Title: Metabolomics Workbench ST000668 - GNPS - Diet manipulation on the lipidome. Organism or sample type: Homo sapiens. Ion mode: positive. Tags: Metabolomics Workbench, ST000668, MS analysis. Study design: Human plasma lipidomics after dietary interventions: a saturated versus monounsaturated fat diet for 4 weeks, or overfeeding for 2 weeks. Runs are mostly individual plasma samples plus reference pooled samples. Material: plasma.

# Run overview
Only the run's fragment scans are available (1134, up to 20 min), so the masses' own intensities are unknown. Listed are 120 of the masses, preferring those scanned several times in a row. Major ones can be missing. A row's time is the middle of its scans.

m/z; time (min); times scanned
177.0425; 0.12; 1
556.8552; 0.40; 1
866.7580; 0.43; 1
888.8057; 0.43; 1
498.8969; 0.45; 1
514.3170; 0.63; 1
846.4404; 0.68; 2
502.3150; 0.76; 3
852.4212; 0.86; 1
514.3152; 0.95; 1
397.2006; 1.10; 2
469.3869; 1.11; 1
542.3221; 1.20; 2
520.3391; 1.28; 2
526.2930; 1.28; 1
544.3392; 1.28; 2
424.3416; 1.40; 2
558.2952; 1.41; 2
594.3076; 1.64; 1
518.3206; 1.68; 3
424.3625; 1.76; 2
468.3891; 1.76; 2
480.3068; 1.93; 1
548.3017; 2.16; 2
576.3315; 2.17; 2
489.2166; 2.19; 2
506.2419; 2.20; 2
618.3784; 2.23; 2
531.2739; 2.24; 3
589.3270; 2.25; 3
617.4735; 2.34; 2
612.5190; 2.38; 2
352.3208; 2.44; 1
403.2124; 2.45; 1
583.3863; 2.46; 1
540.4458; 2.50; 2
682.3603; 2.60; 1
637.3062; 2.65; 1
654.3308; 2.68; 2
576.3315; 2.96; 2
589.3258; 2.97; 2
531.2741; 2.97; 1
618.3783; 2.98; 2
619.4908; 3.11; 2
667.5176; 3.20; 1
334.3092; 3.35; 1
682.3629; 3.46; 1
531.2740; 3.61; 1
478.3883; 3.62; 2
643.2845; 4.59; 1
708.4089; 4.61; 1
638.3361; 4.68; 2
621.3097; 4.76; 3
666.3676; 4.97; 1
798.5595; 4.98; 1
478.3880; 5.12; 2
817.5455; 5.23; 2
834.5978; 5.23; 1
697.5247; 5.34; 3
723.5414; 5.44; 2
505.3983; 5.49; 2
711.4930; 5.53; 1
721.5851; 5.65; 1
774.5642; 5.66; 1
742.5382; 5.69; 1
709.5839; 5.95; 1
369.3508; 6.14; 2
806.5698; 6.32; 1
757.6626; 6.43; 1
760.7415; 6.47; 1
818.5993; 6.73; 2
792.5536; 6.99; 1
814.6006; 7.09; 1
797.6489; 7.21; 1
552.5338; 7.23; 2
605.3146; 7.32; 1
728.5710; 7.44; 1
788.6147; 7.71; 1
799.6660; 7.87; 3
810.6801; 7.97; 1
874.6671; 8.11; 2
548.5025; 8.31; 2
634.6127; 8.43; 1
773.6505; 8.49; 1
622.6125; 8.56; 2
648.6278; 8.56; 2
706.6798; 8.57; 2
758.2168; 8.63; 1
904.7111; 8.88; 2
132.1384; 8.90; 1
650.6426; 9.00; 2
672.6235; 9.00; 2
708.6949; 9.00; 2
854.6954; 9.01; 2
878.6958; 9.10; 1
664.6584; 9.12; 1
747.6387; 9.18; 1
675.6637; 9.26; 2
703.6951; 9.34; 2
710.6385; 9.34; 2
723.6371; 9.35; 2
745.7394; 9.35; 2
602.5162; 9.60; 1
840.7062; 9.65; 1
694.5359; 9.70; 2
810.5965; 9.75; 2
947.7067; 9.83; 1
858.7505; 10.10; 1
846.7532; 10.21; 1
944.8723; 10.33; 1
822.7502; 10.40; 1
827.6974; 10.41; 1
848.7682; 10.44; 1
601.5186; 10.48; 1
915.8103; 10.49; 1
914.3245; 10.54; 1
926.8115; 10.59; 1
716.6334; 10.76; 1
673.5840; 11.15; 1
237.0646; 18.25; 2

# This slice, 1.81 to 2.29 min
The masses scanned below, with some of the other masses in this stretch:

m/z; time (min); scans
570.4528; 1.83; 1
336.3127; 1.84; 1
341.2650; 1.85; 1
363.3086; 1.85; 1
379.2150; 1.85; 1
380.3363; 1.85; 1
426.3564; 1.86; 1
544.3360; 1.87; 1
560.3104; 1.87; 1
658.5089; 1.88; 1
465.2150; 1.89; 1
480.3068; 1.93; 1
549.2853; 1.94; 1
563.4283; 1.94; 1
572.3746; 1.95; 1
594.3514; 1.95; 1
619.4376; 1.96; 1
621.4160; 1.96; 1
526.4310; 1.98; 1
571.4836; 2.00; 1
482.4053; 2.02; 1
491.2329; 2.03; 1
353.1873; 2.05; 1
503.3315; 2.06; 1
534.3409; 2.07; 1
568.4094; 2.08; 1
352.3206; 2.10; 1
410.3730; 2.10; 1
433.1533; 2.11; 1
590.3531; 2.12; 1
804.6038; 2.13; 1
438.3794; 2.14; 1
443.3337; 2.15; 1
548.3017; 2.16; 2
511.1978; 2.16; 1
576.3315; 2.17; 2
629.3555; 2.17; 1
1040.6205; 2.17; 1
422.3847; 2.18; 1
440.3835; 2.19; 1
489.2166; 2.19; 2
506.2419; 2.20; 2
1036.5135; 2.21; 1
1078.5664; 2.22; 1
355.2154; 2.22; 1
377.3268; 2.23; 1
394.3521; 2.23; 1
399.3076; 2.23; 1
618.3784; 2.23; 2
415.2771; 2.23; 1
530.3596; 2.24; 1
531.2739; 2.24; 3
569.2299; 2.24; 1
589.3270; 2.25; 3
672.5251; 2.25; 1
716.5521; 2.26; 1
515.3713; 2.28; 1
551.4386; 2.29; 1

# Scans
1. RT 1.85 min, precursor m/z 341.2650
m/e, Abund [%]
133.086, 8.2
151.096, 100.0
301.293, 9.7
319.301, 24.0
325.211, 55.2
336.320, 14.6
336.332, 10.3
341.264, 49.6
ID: Ion formula probably C18H38NaO4+. Another ion of the same compound would help confirm this.

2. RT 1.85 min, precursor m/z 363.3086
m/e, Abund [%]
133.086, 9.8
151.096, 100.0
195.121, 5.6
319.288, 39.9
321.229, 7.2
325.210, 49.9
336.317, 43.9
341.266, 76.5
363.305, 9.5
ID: The ion is C20H43O5+. A better scan would help confirm this. Some main peaks are unassigned, so the spectrum may be mixed.

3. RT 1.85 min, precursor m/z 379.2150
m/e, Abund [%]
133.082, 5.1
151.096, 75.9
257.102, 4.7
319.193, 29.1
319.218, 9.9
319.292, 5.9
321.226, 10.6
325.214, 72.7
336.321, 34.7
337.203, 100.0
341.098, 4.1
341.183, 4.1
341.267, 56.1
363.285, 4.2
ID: Ion formula probably C24H28FN2O+. A better scan would help confirm this. Some main peaks are unassigned, so the spectrum may be mixed.

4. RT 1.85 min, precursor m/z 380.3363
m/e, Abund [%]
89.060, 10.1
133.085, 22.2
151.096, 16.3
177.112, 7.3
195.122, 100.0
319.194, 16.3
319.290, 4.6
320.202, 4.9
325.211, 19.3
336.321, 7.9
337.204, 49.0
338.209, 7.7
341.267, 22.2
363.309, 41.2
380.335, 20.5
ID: [M+NH4]+ of C20H42O5; a weak lead is 3,6,9,12-Tetraoxatetracosan-1-ol, CCCCCCCCCCCCOCCOCCOCCOCCO or something close to it. Class: Organooxygen compounds.
Fragment ions:
151.096: C6H15O4+
195.122: C8H19O5+ (loss of C12H27N)
363.309: C20H43O5+ (loss of NH3)
380.335: C20H46NO5+ precursor

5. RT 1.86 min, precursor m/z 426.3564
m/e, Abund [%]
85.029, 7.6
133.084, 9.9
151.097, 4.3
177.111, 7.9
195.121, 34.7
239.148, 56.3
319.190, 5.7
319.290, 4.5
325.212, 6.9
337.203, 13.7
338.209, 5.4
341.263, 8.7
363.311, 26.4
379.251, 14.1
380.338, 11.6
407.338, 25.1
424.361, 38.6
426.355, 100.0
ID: Ion formula probably C25H48NO4+. This spectrum alone may not be enough to confirm it. Some main peaks are unassigned, so the spectrum may be mixed.

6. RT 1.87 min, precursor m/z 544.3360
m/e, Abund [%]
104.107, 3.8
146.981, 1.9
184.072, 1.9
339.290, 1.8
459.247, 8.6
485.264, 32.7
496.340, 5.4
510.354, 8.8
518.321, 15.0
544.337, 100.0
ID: C26H52NNaO7P+; most likely C26H52NO7P as [M+Na]+. No structure assigned. Class: Glycerophospholipids.
Fragment ions:
104.107: C5H14NO+
146.981: C2H5NaO4P+
339.290: C21H39O3+
459.247: C21H41NaO7P+ (loss of C5H11N)
485.264: C23H43NaO7P+ (loss of C3H9N)
496.340: C24H51NO7P+ (loss of C2HNa)
544.337: C26H52NNaO7P+ precursor

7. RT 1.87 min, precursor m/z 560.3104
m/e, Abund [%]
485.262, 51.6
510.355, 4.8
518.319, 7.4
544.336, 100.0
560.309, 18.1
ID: Appears at about the same time as scan 6, and together they fit one molecule, C26H52NO7P, as [M+Na]+ there and [M+K]+ here. That would make the ion C26H52KNO7P+.

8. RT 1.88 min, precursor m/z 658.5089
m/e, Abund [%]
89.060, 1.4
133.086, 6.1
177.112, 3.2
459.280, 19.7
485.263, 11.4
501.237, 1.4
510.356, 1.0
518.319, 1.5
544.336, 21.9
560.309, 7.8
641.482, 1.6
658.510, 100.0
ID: Ion formula probably C33H72NO11+. A better scan would help confirm this.

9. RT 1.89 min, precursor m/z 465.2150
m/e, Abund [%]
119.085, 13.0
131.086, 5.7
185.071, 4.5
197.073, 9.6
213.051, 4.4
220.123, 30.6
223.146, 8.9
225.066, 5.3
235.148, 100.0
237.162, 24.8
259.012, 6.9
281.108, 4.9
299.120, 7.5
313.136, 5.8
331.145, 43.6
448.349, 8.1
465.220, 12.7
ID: Fragments with one fitting formula: 131.086 C10H11+, 119.085 C9H11+. No confident formula. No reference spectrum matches.

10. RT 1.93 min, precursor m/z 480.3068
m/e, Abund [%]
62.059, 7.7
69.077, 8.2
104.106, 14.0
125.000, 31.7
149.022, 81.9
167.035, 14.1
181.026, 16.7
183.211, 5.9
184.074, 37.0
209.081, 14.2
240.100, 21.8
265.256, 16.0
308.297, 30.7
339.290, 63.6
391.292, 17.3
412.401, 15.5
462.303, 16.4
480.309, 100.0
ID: The ion is C23H47NO7P+. Class: Glycerophospholipids.
Fragment ions:
62.059: C2H8NO+
104.106: C5H14NO+
125.000: C2H6O4P+
149.022: C8H5O3+
167.035: C8H7O4+
181.026: C5H10O5P+
183.211: C13H27+
209.081: C11H13O4+
240.100: C8H19NO5P+
339.290: C21H39O3+ (loss of C2H8NO4P)
480.309: C23H47NO7P+ precursor

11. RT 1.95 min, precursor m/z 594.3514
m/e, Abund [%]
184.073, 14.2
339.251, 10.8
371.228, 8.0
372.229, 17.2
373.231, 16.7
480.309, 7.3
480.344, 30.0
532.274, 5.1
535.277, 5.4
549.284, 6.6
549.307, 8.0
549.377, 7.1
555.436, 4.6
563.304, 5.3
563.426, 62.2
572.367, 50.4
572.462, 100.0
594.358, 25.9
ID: Ion formula probably C30H54NNaO7P+. Another ion of the same compound would help confirm this. Some main peaks are unassigned, so the spectrum may be mixed.

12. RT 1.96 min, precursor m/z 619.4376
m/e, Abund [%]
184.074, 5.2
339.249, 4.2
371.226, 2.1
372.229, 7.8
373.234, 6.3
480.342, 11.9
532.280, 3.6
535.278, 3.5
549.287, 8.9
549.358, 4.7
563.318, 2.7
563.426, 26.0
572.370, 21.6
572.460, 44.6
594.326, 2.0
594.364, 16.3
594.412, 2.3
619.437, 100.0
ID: Ion formula probably C31H64NaO10+. Another ion of the same compound would help confirm this.

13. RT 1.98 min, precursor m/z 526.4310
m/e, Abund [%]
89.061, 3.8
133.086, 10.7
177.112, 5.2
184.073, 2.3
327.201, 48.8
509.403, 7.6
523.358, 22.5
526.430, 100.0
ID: C27H60NO8+; most likely C27H56O8 as [M+NH4]+. No structure assigned. Class: Organooxygen compounds.
Fragment ions:
327.201: C14H31O8+ (loss of C13H29N)
509.403: C27H57O8+ (loss of NH3)
526.430: C27H60NO8+ precursor

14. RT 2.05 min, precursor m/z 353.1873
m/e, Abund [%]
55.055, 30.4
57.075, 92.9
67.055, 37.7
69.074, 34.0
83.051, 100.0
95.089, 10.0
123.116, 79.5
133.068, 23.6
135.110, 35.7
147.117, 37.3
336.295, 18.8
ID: Fragments with one fitting formula: 147.117 C11H15+, 123.116 C9H15+, 67.055 C5H7+, 55.055 C4H7+. No confident formula. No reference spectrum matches.

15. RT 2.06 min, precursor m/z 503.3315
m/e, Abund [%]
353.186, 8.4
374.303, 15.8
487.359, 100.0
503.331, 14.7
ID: Ion formula probably C25H52KO7+. Another ion of the same compound would help confirm this. Some main peaks are unassigned, so the spectrum may be mixed.

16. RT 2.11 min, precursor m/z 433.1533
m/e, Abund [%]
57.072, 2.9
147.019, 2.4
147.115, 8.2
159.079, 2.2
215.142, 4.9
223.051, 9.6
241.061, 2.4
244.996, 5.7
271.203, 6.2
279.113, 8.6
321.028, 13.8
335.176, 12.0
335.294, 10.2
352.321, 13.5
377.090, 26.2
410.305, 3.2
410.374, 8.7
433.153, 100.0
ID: Losses from the precursor: C4H8 to 377.090, H3PO4 to 335.176. No confident formula. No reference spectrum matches.

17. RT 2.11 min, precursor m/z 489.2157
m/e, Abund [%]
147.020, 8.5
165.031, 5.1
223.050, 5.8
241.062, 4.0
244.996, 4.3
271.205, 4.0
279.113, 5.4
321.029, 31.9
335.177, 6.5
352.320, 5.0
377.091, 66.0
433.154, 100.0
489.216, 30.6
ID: Losses from the precursor: C4H8 to 433.154. Formula candidates: C23H39O7P2+ 0.11. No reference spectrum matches.

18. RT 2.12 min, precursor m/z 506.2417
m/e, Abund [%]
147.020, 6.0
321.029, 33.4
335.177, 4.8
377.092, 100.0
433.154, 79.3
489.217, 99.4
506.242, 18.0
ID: C23H42NO7P2+; most likely C23H38O7P2 as [M+NH4]+. No structure assigned.
Fragment ions:
147.020: C5H8O3P+
321.029: C11H15O7P2+ (loss of C12H27N)
335.177: C19H28O3P+
377.092: C15H23O7P2+ (loss of C8H19N)
433.154: C19H31O7P2+ (loss of C4H11N)
489.217: C23H39O7P2+ (loss of NH3)
506.242: C23H42NO7P2+ precursor
Candidates for C23H38O7P2 [M+NH4]+, with the chance of each:
18% CC(C)(C)c1cc(C(C)(C)C)c(OP2OCC3(CO2)COP(=O)(O)OC3)c(C(C)(C)C)c1 (in silico)
82% something else

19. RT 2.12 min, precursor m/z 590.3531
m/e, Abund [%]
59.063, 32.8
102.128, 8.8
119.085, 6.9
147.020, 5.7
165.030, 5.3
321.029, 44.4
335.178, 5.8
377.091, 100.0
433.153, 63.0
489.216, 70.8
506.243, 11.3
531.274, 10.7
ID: Fragments with one fitting formula: 119.085 C9H11+, 102.128 C6H16N+. No confident formula. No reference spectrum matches.

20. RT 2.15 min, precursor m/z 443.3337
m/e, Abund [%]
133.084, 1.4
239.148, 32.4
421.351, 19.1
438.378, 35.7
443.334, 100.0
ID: The ion is C23H48NaO6+. Another ion of the same compound would help confirm this.

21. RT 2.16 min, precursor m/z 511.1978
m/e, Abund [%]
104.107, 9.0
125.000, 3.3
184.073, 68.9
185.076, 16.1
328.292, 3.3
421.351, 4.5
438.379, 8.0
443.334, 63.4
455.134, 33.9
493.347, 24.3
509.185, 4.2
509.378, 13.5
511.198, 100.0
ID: Elutes with scan 18, and together they fit one molecule, C23H38O7P2, as [M+NH4]+ there and [M+Na]+ here. Going by this scan only: Losses from the precursor: C4H8 to 455.134. Fragments with one fitting formula: 104.107 C5H14NO+. No confident formula. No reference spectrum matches.

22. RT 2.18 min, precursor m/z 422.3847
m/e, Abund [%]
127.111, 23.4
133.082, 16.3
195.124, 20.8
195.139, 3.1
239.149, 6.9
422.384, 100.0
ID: Ion formula probably C23H52NO5+. A better scan would help confirm this.

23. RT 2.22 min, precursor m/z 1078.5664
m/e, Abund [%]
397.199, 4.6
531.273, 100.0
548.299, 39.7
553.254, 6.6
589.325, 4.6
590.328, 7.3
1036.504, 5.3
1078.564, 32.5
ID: Ion formula probably C66H80NO12+. Another ion of the same compound would help confirm this. Some main peaks are unassigned, so the spectrum may be mixed.

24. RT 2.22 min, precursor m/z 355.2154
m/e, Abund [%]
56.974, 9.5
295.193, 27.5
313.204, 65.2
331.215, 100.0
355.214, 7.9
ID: Losses from the precursor: C2H2O to 313.204, C2H4O2 to 295.193. Formula candidates: C17H31N4O2S+ 0.09. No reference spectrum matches.

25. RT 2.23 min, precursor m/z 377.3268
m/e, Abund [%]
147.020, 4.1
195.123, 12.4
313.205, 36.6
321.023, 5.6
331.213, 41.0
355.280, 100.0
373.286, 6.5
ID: Ion formula probably C21H45O5+. A better scan would help confirm this. Some main peaks are unassigned, so the spectrum may be mixed.

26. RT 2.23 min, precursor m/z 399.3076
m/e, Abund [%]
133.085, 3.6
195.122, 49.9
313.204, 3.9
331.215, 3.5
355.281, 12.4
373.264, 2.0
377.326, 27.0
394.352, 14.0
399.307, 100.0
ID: Ion formula probably C23H43O5+. Possibly formed in the source.

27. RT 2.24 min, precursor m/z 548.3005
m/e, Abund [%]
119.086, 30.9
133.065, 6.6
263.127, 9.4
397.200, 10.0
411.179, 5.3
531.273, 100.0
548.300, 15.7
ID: C33H42NO6+; most likely C33H38O6 as [M+NH4]+. No structure assigned.
Fragment ions:
119.086: C9H11+
133.065: C9H9O+
263.127: C15H19O4+
397.200: C24H29O5+ (loss of C9H13NO)
411.179: C24H27O6+ (loss of C9H15N)
531.273: C33H39O6+ (loss of NH3)
548.300: C33H42NO6+ precursor

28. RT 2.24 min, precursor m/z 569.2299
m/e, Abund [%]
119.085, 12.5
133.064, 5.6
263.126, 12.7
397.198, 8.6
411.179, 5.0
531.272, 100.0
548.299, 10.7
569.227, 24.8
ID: Ion formula probably C33H38KO6+. Another ion of the same compound would help confirm this. Some main peaks are unassigned, so the spectrum may be mixed.

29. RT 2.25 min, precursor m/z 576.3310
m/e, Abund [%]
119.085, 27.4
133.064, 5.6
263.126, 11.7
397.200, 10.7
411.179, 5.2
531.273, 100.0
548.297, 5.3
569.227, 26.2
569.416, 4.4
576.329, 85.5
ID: Losses from the precursor: C2H7N to 531.273. Fragments with one fitting formula: 119.085 C9H11+. Formula candidates: C35H46NO6+ 0.22. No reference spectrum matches.

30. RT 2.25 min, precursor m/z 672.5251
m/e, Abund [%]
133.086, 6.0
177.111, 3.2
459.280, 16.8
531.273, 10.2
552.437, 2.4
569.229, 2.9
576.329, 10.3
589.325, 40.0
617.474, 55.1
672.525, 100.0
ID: C34H74NO11+; most likely C34H70O11 as [M+NH4]+. No structure assigned.

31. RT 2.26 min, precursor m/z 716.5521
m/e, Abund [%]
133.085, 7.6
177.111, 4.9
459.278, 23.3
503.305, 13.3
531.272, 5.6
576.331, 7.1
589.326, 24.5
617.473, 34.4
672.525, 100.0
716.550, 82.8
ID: Ion formula probably C36H78NO12+.

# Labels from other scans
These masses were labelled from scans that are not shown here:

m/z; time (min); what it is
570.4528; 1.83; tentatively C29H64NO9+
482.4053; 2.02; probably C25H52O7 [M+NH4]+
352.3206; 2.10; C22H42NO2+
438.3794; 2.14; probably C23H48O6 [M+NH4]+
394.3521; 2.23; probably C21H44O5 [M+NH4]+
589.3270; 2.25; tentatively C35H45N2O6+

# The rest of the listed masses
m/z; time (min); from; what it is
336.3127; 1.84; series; probably an ethoxylated polymer, in a series 44.026 Da apart in neutral mass
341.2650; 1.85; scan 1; tentatively C18H38NaO4+
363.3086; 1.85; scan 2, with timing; probably [M+H]+ of the molecule that gives 380.3363 (tentatively 3,6,9,12-Tetraoxatetracosan-1-ol or an isomer), usually a lab contaminant
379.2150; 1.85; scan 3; tentatively C24H28FN2O+ (the spectrum may be mixed)
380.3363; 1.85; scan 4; tentatively 3,6,9,12-Tetraoxatetracosan-1-ol or an isomer, C20H42O5 [M+NH4]+, usually a lab contaminant
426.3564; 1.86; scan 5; tentatively C25H48NO4+ (the spectrum may be mixed)
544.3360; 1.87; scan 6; probably C26H52NO7P [M+Na]+
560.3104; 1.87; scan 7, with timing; probably [M+K]+ of the molecule that gives 544.3360 (C26H52NO7P)
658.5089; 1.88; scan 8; tentatively C33H72NO11+
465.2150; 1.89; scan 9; no label
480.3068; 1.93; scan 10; C23H47NO7P+
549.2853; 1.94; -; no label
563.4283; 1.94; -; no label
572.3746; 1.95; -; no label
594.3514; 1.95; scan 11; tentatively C30H54NNaO7P+ (the spectrum may be mixed)
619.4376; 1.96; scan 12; tentatively C31H64NaO10+
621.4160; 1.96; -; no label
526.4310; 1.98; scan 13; probably C27H56O8 [M+NH4]+
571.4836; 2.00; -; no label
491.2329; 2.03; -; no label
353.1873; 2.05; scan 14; no label
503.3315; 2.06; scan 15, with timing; probably [M+K]+ of the molecule that gives 482.4053 (C25H52O7)
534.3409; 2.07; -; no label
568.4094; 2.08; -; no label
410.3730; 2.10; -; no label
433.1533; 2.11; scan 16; no label
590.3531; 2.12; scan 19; no label
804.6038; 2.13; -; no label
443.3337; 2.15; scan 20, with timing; probably [M+Na]+ of the molecule that gives 438.3794 (C23H48O6)
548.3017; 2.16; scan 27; probably C33H38O6 [M+NH4]+
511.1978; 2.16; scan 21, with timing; probably [M+Na]+ of the molecule that gives 506.2419 (C23H38O7P2)
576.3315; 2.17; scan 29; no label
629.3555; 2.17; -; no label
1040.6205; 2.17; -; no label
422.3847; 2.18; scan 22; tentatively C23H52NO5+
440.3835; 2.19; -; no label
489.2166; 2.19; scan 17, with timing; probably [M+H]+ of the molecule that gives 506.2419 (C23H38O7P2)
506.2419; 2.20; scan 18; probably C23H38O7P2 [M+NH4]+
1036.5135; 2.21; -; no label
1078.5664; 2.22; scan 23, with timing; probably [2M+NH4]+ of the molecule that gives 548.3017 (C33H38O6)
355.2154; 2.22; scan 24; no label
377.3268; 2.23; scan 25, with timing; probably [M+H]+ of the molecule that gives 394.3521 (C21H44O5)
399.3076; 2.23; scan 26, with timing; tentatively C23H43O5+, though it may just be [M+Na]+ of the molecule that gives 394.3521 (C21H44O5)
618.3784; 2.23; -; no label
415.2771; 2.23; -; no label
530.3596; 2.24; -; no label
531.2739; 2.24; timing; probably [M+H]+ of the molecule that gives 548.3017 (C33H38O6)
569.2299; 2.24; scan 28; tentatively C33H38KO6+ (the spectrum may be mixed)
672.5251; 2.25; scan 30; probably C34H70O11 [M+NH4]+
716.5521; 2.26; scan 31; tentatively C36H78NO12+
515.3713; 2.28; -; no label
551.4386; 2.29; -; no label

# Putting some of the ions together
- At 1.85 min, 2 masses probably come from one molecule, tentatively 3,6,9,12-Tetraoxatetracosan-1-ol or an isomer (C20H42O5), usually a lab contaminant: 380.3363 [M+NH4]+ and 363.3086 [M+H]+.
- At 1.87 min, 2 masses probably come from one molecule, C26H52NO7P: 544.3360 [M+Na]+ and 560.3104 [M+K]+.
- At 2.02 min, 2 masses probably come from one molecule, C25H52O7: 482.4053 [M+NH4]+ and 503.3315 [M+K]+.
- At 2.14 min, 2 masses probably come from one molecule, C23H48O6: 438.3794 [M+NH4]+ and 443.3337 [M+Na]+.
- At 2.16 min, 3 masses probably come from one molecule, C33H38O6: 548.3017 [M+NH4]+, 531.2739 [M+H]+ and 1078.5664 [2M+NH4]+.
- At 2.20 min, 3 masses probably come from one molecule, C23H38O7P2: 506.2419 [M+NH4]+, 489.2166 [M+H]+ and 511.1978 [M+Na]+.
- At 2.23 min, 2 masses probably come from one molecule, C21H44O5: 394.3521 [M+NH4]+ and 377.3268 [M+H]+.